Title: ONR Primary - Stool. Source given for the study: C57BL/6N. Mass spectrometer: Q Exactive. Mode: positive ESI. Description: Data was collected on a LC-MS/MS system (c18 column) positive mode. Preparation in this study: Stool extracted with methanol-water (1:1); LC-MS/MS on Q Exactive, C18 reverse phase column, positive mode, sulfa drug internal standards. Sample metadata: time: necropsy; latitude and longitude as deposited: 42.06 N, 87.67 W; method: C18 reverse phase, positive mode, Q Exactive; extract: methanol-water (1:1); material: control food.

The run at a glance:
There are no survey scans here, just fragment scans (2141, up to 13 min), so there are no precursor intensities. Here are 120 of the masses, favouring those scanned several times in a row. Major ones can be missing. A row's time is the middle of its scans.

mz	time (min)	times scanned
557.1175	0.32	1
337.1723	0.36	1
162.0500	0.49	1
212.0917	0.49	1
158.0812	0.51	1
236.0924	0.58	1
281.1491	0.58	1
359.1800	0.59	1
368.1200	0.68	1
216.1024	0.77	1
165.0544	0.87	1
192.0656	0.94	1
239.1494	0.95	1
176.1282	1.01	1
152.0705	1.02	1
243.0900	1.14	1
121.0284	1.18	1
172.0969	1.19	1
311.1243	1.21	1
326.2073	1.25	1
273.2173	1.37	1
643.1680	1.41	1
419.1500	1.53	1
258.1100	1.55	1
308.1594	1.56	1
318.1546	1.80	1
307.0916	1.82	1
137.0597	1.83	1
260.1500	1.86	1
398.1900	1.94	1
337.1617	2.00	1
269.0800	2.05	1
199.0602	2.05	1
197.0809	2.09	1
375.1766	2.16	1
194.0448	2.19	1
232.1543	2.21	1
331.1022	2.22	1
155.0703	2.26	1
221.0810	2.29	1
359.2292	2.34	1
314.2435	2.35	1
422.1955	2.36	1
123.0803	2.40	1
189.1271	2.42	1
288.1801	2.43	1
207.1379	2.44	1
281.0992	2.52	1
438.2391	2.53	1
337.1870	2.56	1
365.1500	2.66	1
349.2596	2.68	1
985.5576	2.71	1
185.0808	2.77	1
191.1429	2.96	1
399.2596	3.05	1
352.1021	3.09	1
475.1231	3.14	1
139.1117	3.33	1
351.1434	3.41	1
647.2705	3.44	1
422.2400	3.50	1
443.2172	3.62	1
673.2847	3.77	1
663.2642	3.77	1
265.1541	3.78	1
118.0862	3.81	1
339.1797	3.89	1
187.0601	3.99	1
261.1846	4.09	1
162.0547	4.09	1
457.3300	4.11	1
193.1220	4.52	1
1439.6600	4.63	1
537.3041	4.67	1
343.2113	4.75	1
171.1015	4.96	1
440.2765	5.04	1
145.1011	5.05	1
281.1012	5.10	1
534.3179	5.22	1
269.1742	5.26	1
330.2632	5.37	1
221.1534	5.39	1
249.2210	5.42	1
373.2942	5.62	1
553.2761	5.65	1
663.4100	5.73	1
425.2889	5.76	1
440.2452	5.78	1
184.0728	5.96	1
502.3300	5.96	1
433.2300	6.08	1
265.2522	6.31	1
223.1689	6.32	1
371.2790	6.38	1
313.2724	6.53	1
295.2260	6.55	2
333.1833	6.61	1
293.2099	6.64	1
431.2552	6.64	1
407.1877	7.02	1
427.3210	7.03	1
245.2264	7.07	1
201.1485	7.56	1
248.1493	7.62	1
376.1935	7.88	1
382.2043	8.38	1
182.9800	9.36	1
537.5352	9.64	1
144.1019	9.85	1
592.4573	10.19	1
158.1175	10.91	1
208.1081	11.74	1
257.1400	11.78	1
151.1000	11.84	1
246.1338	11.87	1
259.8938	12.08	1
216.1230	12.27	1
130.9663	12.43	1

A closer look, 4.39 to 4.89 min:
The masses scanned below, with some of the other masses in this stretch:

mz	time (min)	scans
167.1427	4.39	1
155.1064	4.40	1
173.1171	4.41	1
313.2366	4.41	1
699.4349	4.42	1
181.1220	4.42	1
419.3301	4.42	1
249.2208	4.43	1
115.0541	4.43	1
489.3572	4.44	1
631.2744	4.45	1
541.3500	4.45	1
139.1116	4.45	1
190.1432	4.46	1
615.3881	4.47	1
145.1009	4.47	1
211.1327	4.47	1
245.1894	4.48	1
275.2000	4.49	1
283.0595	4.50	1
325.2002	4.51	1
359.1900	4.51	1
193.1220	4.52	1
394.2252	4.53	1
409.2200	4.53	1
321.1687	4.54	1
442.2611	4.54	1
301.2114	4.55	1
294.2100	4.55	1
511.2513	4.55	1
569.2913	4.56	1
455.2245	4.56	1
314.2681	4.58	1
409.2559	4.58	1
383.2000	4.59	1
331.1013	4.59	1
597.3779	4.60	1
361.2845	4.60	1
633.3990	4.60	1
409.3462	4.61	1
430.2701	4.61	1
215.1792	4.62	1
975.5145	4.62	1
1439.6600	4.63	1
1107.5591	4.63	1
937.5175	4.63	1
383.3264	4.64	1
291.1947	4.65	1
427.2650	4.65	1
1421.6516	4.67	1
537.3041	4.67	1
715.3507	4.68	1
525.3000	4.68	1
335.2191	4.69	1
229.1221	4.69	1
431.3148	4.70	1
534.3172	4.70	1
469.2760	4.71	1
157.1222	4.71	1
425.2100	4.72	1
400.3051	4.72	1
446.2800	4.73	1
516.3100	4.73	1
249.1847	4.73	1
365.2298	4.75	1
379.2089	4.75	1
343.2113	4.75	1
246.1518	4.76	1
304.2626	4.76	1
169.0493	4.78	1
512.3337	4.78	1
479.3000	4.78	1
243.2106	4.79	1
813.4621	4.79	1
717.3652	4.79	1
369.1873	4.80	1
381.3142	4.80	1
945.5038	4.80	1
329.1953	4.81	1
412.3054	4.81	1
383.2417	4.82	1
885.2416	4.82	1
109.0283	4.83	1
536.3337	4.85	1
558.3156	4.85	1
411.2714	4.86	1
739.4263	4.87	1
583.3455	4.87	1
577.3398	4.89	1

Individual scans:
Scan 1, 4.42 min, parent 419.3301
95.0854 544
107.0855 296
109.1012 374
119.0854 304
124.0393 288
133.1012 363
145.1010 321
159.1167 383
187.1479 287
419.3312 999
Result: Fragment formulas: 159.1167 C12H15+, 109.1012 C8H13+, 95.0854 C7H11+. Ion formula probably C30H43O+.

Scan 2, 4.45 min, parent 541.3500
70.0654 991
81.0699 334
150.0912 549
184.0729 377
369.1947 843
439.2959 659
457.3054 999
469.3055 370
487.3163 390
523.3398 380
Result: Neutral losses: H2O to 523.3398. Small ions: 150.0912 C9H12NO+, 81.0699 C6H9+, 70.0654 C4H8N+. Commonly read as 70.0654 (proline immonium), though other structures fit.

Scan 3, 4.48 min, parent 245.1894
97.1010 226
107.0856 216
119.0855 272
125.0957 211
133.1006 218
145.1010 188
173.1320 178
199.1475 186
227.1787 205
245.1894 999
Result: Neutral losses: H2O to 227.1787, C2H6O to 199.1475. Small ions: 145.1010 C11H13+, 133.1006 C10H13+, 119.0855 C9H11+, 107.0856 C8H11+, 97.1010 C7H13+.

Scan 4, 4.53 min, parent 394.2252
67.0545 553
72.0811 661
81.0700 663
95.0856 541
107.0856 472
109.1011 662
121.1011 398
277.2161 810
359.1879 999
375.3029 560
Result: Tentative formulas, best first: C18H36NO6S+ 0.22. Neutral losses: H2O + NH3 to 359.1879. Small ions: 109.1011 C8H13+, 95.0856 C7H11+, 81.0700 C6H9+, 72.0811 C4H10N+, 67.0545 C5H7+.

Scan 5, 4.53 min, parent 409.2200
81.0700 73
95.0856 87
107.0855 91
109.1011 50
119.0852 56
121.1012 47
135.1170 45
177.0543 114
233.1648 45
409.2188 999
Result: Small ions: 119.0852 C9H11+, 109.1011 C8H13+, 107.0855 C8H11+, 95.0856 C7H11+, 81.0700 C6H9+.

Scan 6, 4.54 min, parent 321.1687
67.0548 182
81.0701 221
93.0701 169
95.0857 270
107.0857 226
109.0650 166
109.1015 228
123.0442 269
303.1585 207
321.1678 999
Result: Fragment formulas: 123.0442 C7H7O2+, 109.1015 C8H13+, 95.0857 C7H11+. Level 4: C18H24O5 | [M+H]+.

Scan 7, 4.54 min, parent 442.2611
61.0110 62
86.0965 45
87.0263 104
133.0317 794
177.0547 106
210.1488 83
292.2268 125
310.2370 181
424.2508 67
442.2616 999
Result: Assigned product ions: 310.2370 C18H32NO3+, 292.2268 C18H30NO2+, 210.1488 C12H20NO2+, 177.0547 C10H9O3+, 133.0317 C5H9O2S+, 87.0263 C4H7S+. Ion C23H40NO5S+, likely [M+H]+ of C23H39NO5S; structure open.

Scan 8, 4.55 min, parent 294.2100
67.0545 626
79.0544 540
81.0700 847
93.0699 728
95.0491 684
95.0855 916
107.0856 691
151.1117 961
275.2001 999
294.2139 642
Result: Small ions: 93.0699 C7H9+, 81.0700 C6H9+, 79.0544 C6H7+, 67.0545 C5H7+.

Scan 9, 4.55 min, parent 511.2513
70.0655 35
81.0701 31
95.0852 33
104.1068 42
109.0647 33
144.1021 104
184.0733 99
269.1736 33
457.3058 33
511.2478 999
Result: Small ions: 144.1021 C7H14NO2+, 109.0647 C7H9O+, 104.1068 C5H14NO+, 95.0852 C7H11+, 70.0655 C4H8N+. Commonly read as 104.1068 (choline), 70.0655 (proline immonium), though other structures fit.

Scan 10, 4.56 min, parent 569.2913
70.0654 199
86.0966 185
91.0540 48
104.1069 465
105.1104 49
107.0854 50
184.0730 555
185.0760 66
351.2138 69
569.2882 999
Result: Small ions: 107.0854 C8H11+, 104.1069 C5H14NO+, 91.0540 C7H7+, 86.0966 C5H12N+, 70.0654 C4H8N+. Commonly read as 104.1069 (choline), 70.0654 (proline immonium), though other structures fit.

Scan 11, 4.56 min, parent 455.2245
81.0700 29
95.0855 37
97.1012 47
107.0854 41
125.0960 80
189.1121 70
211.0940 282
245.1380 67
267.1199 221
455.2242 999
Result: Peaks explained: 267.1199 C12H20NaO5+, 211.0940 C9H16NaO4+, 189.1121 C9H17O4+, 125.0960 C8H13O+. Ion formula probably C21H36NaO9+.

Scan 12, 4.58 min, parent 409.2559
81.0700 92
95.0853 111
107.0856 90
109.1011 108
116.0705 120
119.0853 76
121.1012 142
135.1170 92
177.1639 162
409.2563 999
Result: Small ions: 135.1170 C10H15+, 121.1012 C9H13+, 116.0705 C5H10NO2+, 109.1011 C8H13+, 95.0853 C7H11+.

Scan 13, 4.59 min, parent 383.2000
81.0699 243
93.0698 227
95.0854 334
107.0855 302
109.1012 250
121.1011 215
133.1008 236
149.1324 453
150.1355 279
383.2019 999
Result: Ion formula probably C19H31N2O4S+. Another ion of the same compound would help confirm this.

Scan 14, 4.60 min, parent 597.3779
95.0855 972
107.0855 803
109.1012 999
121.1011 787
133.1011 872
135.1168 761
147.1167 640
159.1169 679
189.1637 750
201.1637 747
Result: Small ions: 133.1011 C10H13+, 121.1011 C9H13+, 109.1012 C8H13+, 107.0855 C8H11+, 95.0855 C7H11+.

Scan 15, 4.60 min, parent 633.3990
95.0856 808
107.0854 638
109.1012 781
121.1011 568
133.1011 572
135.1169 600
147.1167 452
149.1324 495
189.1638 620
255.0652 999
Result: Small ions: 135.1169 C10H15+, 133.1011 C10H13+, 109.1012 C8H13+, 107.0854 C8H11+, 95.0856 C7H11+.

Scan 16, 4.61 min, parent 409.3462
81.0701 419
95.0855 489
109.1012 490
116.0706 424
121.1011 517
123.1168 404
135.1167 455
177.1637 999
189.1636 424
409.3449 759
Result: Small ions: 135.1167 C10H15+, 121.1011 C9H13+, 116.0706 C5H10NO2+, 109.1012 C8H13+, 95.0855 C7H11+.

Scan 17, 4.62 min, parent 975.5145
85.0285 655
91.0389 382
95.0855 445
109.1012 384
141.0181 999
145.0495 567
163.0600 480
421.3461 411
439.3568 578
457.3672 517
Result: Fragment formulas: 439.3568 C30H47O2+, 141.0181 C6H5O4+, 85.0285 C4H5O2+. The ion is C48H79O20+.

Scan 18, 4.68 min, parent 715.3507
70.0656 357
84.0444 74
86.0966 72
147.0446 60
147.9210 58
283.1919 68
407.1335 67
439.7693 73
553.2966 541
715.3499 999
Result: Neutral losses: C6H10O5 to 553.2966. Small ions: 86.0966 C5H12N+, 84.0444 C4H6NO+, 70.0656 C4H8N+. Commonly read as 70.0656 (proline immonium), though other structures fit.

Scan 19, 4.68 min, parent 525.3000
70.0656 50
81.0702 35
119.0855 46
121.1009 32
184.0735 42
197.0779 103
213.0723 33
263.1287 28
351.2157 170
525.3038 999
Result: Small ions: 121.1009 C9H13+, 119.0855 C9H11+, 81.0702 C6H9+, 70.0656 C4H8N+. Commonly read as 70.0656 (proline immonium), though other structures fit.

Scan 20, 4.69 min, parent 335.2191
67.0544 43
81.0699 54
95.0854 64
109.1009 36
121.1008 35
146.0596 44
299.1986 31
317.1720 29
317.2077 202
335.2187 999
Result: Ion formula probably C18H32NaO4+.

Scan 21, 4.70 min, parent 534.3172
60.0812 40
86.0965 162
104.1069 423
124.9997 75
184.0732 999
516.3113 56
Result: Likely the lipid PC 18:2 (C26H48NO8P, [M+H]+).

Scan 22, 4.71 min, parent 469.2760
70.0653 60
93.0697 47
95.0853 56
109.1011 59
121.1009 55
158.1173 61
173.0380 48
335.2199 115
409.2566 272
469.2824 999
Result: Neutral losses: C2H4O2 to 409.2566. Small ions: 158.1173 C8H16NO2+, 121.1009 C9H13+, 109.1011 C8H13+, 95.0853 C7H11+, 70.0653 C4H8N+. Commonly read as 70.0653 (proline immonium), though other structures fit.

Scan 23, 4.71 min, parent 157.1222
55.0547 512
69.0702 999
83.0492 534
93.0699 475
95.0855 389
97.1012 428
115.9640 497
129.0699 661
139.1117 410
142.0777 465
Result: Assigned ions: 83.0492 C5H7O+, 69.0702 C5H9+. Ion C9H17O2+, likely [M+H]+ of C9H16O2; structure open.
Candidates for C9H16O2 [M+H]+, with the chance of each: Delta-nonalactone, CCCCC1CCCC(=O)O1 0.08; Allyl hexanoate, C=CCOC(=O)CCCCC 0.04; other 0.88

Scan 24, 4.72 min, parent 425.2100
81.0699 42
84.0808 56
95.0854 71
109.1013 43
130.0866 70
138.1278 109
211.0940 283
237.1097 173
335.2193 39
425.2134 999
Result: Small ions: 138.1278 C9H16N+, 130.0866 C6H12NO2+, 109.1013 C8H13+, 95.0854 C7H11+, 84.0808 C5H10N+. Commonly read as 84.0808 (lysine or pipecolate immonium), though other structures fit.

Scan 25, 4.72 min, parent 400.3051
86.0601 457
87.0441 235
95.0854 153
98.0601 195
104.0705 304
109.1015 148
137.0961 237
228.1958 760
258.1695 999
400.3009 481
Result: Fragment formulas: 258.1695 C13H24NO4+, 228.1958 C13H26NO2+, 137.0961 C9H13O+, 104.0705 C4H10NO2+, 87.0441 C4H7O2+, 86.0601 C4H8NO+. Ion formula probably C22H42NO5+.

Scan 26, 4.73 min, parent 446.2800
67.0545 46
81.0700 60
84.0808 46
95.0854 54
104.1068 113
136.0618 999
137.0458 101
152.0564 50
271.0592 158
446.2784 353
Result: Tentative formulas, best first: C20H40N5O4S+ 0.11. Small ions: 137.0458 C5H5N4O+, 136.0618 C5H6N5+, 104.1068 C5H14NO+, 95.0854 C7H11+, 81.0700 C6H9+. Commonly read as 136.0618 (protonated adenine), though other structures fit.

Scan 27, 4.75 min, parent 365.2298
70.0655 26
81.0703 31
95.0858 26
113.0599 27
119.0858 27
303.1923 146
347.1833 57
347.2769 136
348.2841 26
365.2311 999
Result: Small ions: 119.0858 C9H11+, 113.0599 C6H9O2+, 95.0858 C7H11+, 81.0703 C6H9+, 70.0655 C4H8N+. Commonly read as 70.0655 (proline immonium), though other structures fit.

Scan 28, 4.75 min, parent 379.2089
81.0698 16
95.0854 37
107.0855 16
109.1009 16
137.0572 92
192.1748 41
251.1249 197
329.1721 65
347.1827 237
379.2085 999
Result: Tentative formulas, best first: C19H32NaO6+ 0.09. Neutral losses: CH4O to 347.1827. Small ions: 109.1009 C8H13+, 107.0855 C8H11+, 95.0854 C7H11+, 81.0698 C6H9+.

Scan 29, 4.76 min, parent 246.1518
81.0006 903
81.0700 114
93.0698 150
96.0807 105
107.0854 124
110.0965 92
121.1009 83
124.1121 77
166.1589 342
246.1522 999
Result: Ion C12H24NO2S+, likely [M+H]+ of C12H23NO2S; structure open. Likely class: Sulfonyls.
Candidates for C12H23NO2S [M+H]+, with the chance of each: CS(=O)(=O)CCCCCCCCCCC#N (in silico) 0.19; other 0.81

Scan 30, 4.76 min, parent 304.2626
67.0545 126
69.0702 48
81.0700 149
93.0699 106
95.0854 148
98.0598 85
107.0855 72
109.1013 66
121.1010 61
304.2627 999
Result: Ion formula probably C20H34NO+.

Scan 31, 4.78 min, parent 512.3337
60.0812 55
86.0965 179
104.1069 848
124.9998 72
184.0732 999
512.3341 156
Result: A weak lead: LPC 16:0;O, C24H50NO8P, [M+H]+.

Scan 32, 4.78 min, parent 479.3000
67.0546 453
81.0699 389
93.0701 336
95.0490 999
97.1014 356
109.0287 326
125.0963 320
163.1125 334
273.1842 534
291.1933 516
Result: Peaks explained: 273.1842 C18H25O2+, 97.1014 C7H13+, 95.0490 C6H7O+, 93.0701 C7H9+, 81.0699 C6H9+, 67.0546 C5H7+. Ion formula probably C27H43O7+.

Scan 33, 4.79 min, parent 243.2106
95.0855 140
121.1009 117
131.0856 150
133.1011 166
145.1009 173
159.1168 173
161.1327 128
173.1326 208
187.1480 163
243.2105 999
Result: Neutral losses: C4H8 to 187.1480. Small ions: 173.1326 C13H17+, 159.1168 C12H15+, 145.1009 C11H13+, 133.1011 C10H13+, 131.0856 C10H11+.

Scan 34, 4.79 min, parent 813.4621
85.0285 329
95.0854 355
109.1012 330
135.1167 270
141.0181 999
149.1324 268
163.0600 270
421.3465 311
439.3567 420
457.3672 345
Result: Tentatively Kudzusaponin SA1, CC1(C)CC2C3=CCC4C5(C)CCC(OC6OC(C(=O)O)C(O)C(O)C6OC6OC(CO)C(O)C(O)C6O)C(C)(CO)C5CCC4(C)C3(C)CCC2(C)C(O)C1O or a related isomer (C42H68O15, [M+H]+).
Candidates for C42H68O15 [M+H]+, with the chance of each: Kudzusaponin SA1, CC1(C)CC2C3=CCC4C5(C)CCC(OC6OC(C(=O)O)C(O)C(O)C6OC6OC(CO)C(O)C(O)C6O)C(C)(CO)C5CCC4(C)C3(C)CCC2(C)C(O)C1O 0.09; CC1(CO)CCC2(CO)C(O)CC3(C)C(=CCC4C5(C)CCC(OC6OC(C(=O)O)C(O)C(OC7OC(CO)C(O)C(O)C7O)C6O)C(C)(C)C5CCC43C)C2C1 0.05; other 0.86

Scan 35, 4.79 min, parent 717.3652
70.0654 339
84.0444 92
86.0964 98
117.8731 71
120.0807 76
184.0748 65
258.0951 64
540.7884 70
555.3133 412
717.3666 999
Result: Tentative formulas, best first: C30H57N2O17+ 0.13. Neutral losses: C6H10O5 to 555.3133. Small ions: 120.0807 C8H10N+, 86.0964 C5H12N+, 84.0444 C4H6NO+, 70.0654 C4H8N+. Commonly read as 120.0807 (phenylalanine immonium), 84.0444 (glutamate or glutamine fragment), 70.0654 (proline immonium), though other structures fit.

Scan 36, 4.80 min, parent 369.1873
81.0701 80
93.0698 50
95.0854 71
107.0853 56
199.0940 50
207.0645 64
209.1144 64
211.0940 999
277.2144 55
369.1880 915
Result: Small ions: 107.0853 C8H11+, 95.0854 C7H11+, 93.0698 C7H9+, 81.0701 C6H9+.

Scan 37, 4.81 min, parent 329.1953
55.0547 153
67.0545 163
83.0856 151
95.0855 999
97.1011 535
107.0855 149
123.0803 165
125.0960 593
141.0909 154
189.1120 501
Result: The ion is C17H29O6+.

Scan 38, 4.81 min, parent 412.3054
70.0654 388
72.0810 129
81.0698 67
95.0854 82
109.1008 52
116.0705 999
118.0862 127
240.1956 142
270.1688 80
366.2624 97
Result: Ion formula probably C23H42NO5+. Likely class: Carboxylic acids and derivatives.

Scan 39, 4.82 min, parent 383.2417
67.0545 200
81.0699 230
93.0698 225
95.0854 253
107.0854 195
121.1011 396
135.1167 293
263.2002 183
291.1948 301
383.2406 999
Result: Precursor ion composition C21H35O6+; no structure assigned.

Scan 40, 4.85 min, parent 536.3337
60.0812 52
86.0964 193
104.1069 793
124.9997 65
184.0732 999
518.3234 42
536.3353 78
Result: Fragment formulas: 184.0732 C5H15NO4P+, 124.9997 C2H6O4P+, 104.1069 C5H14NO+, 86.0964 C5H12N+. A weak lead: LPC 18:2;O, C26H50NO8P, [M+H]+.

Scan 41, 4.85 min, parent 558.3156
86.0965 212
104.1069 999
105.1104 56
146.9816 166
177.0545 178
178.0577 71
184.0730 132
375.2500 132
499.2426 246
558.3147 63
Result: Elutes with scan 40, and the two masses fit one molecule, C26H50NO8P, as [M+H]+ there and [M+Na]+ here. That would make the ion C26H50NNaO8P+.

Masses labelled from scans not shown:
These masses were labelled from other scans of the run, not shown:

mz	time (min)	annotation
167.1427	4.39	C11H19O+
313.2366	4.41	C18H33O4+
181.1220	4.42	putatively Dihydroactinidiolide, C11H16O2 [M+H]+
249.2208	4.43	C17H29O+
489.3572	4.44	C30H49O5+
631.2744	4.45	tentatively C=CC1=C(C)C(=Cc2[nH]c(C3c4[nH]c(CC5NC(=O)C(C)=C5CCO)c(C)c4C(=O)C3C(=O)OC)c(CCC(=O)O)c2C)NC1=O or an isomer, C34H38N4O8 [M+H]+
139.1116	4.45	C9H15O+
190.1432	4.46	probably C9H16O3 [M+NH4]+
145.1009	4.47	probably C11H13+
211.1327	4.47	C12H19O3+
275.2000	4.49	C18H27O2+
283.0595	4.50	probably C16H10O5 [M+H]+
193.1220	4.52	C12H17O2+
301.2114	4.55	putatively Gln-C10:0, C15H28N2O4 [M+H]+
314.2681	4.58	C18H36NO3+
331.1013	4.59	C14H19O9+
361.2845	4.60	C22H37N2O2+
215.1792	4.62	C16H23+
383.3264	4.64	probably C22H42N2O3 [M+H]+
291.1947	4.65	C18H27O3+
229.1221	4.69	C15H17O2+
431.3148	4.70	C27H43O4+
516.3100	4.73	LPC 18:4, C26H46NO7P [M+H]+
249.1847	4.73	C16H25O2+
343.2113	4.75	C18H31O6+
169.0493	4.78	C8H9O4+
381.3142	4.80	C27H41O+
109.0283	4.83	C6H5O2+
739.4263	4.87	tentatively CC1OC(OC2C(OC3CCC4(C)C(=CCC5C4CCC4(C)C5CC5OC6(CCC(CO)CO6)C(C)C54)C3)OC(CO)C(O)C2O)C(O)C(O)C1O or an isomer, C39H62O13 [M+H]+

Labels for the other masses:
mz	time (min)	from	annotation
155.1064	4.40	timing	probably [M+H-H2O]+ of the molecule that gives 190.1432 (C9H16O3)
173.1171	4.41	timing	probably [M+H]+ of the molecule that gives 190.1432 (C9H16O3)
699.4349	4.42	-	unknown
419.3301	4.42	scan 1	tentatively C30H43O+
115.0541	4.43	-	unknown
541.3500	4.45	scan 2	unknown
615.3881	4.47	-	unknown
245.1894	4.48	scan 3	unknown
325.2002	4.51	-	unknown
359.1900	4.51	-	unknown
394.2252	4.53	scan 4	unknown
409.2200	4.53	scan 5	unknown
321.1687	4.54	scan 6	probably C18H24O5 [M+H]+
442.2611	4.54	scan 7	probably C23H39NO5S [M+H]+
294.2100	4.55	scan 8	unknown
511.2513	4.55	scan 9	unknown
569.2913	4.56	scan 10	unknown
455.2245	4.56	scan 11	tentatively C21H36NaO9+
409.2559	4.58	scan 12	unknown
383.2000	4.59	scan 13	tentatively C19H31N2O4S+
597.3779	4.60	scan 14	unknown
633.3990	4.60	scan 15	unknown
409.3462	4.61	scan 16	unknown
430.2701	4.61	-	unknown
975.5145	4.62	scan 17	C48H79O20+
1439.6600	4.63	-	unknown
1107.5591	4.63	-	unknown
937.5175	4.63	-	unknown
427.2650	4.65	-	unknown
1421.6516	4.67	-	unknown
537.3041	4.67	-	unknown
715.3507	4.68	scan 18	unknown
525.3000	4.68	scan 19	unknown
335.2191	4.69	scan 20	tentatively C18H32NaO4+
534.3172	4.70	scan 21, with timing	likely PC 18:2, C26H48NO8P [M+H]+, though it may just be [M+Na]+ of the molecule that gives 512.3337 (tentatively LPC 16:0;O)
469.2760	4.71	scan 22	unknown
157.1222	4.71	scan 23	probably C9H16O2 [M+H]+
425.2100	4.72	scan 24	unknown
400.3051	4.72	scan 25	tentatively C22H42NO5+
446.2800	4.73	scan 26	unknown
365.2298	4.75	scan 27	unknown
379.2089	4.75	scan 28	unknown
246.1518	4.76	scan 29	probably C12H23NO2S [M+H]+
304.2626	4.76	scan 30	tentatively C20H34NO+
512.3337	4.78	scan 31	tentatively LPC 16:0;O, C24H50NO8P [M+H]+
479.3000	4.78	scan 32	tentatively C27H43O7+
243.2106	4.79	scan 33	unknown
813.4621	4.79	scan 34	tentatively Kudzusaponin SA1 or an isomer, C42H68O15 [M+H]+
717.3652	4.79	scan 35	unknown
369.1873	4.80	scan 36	unknown
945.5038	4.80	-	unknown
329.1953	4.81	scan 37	C17H29O6+
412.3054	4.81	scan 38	tentatively C23H42NO5+
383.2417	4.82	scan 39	C21H35O6+
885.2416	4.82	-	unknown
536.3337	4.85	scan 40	tentatively LPC 18:2;O, C26H50NO8P [M+H]+
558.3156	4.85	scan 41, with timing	probably [M+Na]+ of the molecule that gives 536.3337 (tentatively LPC 18:2;O)
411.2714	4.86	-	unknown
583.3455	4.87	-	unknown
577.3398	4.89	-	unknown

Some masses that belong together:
- At 4.46 min, 3 masses probably come from one molecule, C9H16O3: 190.1432 [M+NH4]+, 173.1171 [M+H]+ and 155.1064 [M+H-H2O]+.
- At 4.85 min, 2 masses probably come from one molecule, tentatively LPC 18:2;O (C26H50NO8P): 536.3337 [M+H]+ and 558.3156 [M+Na]+.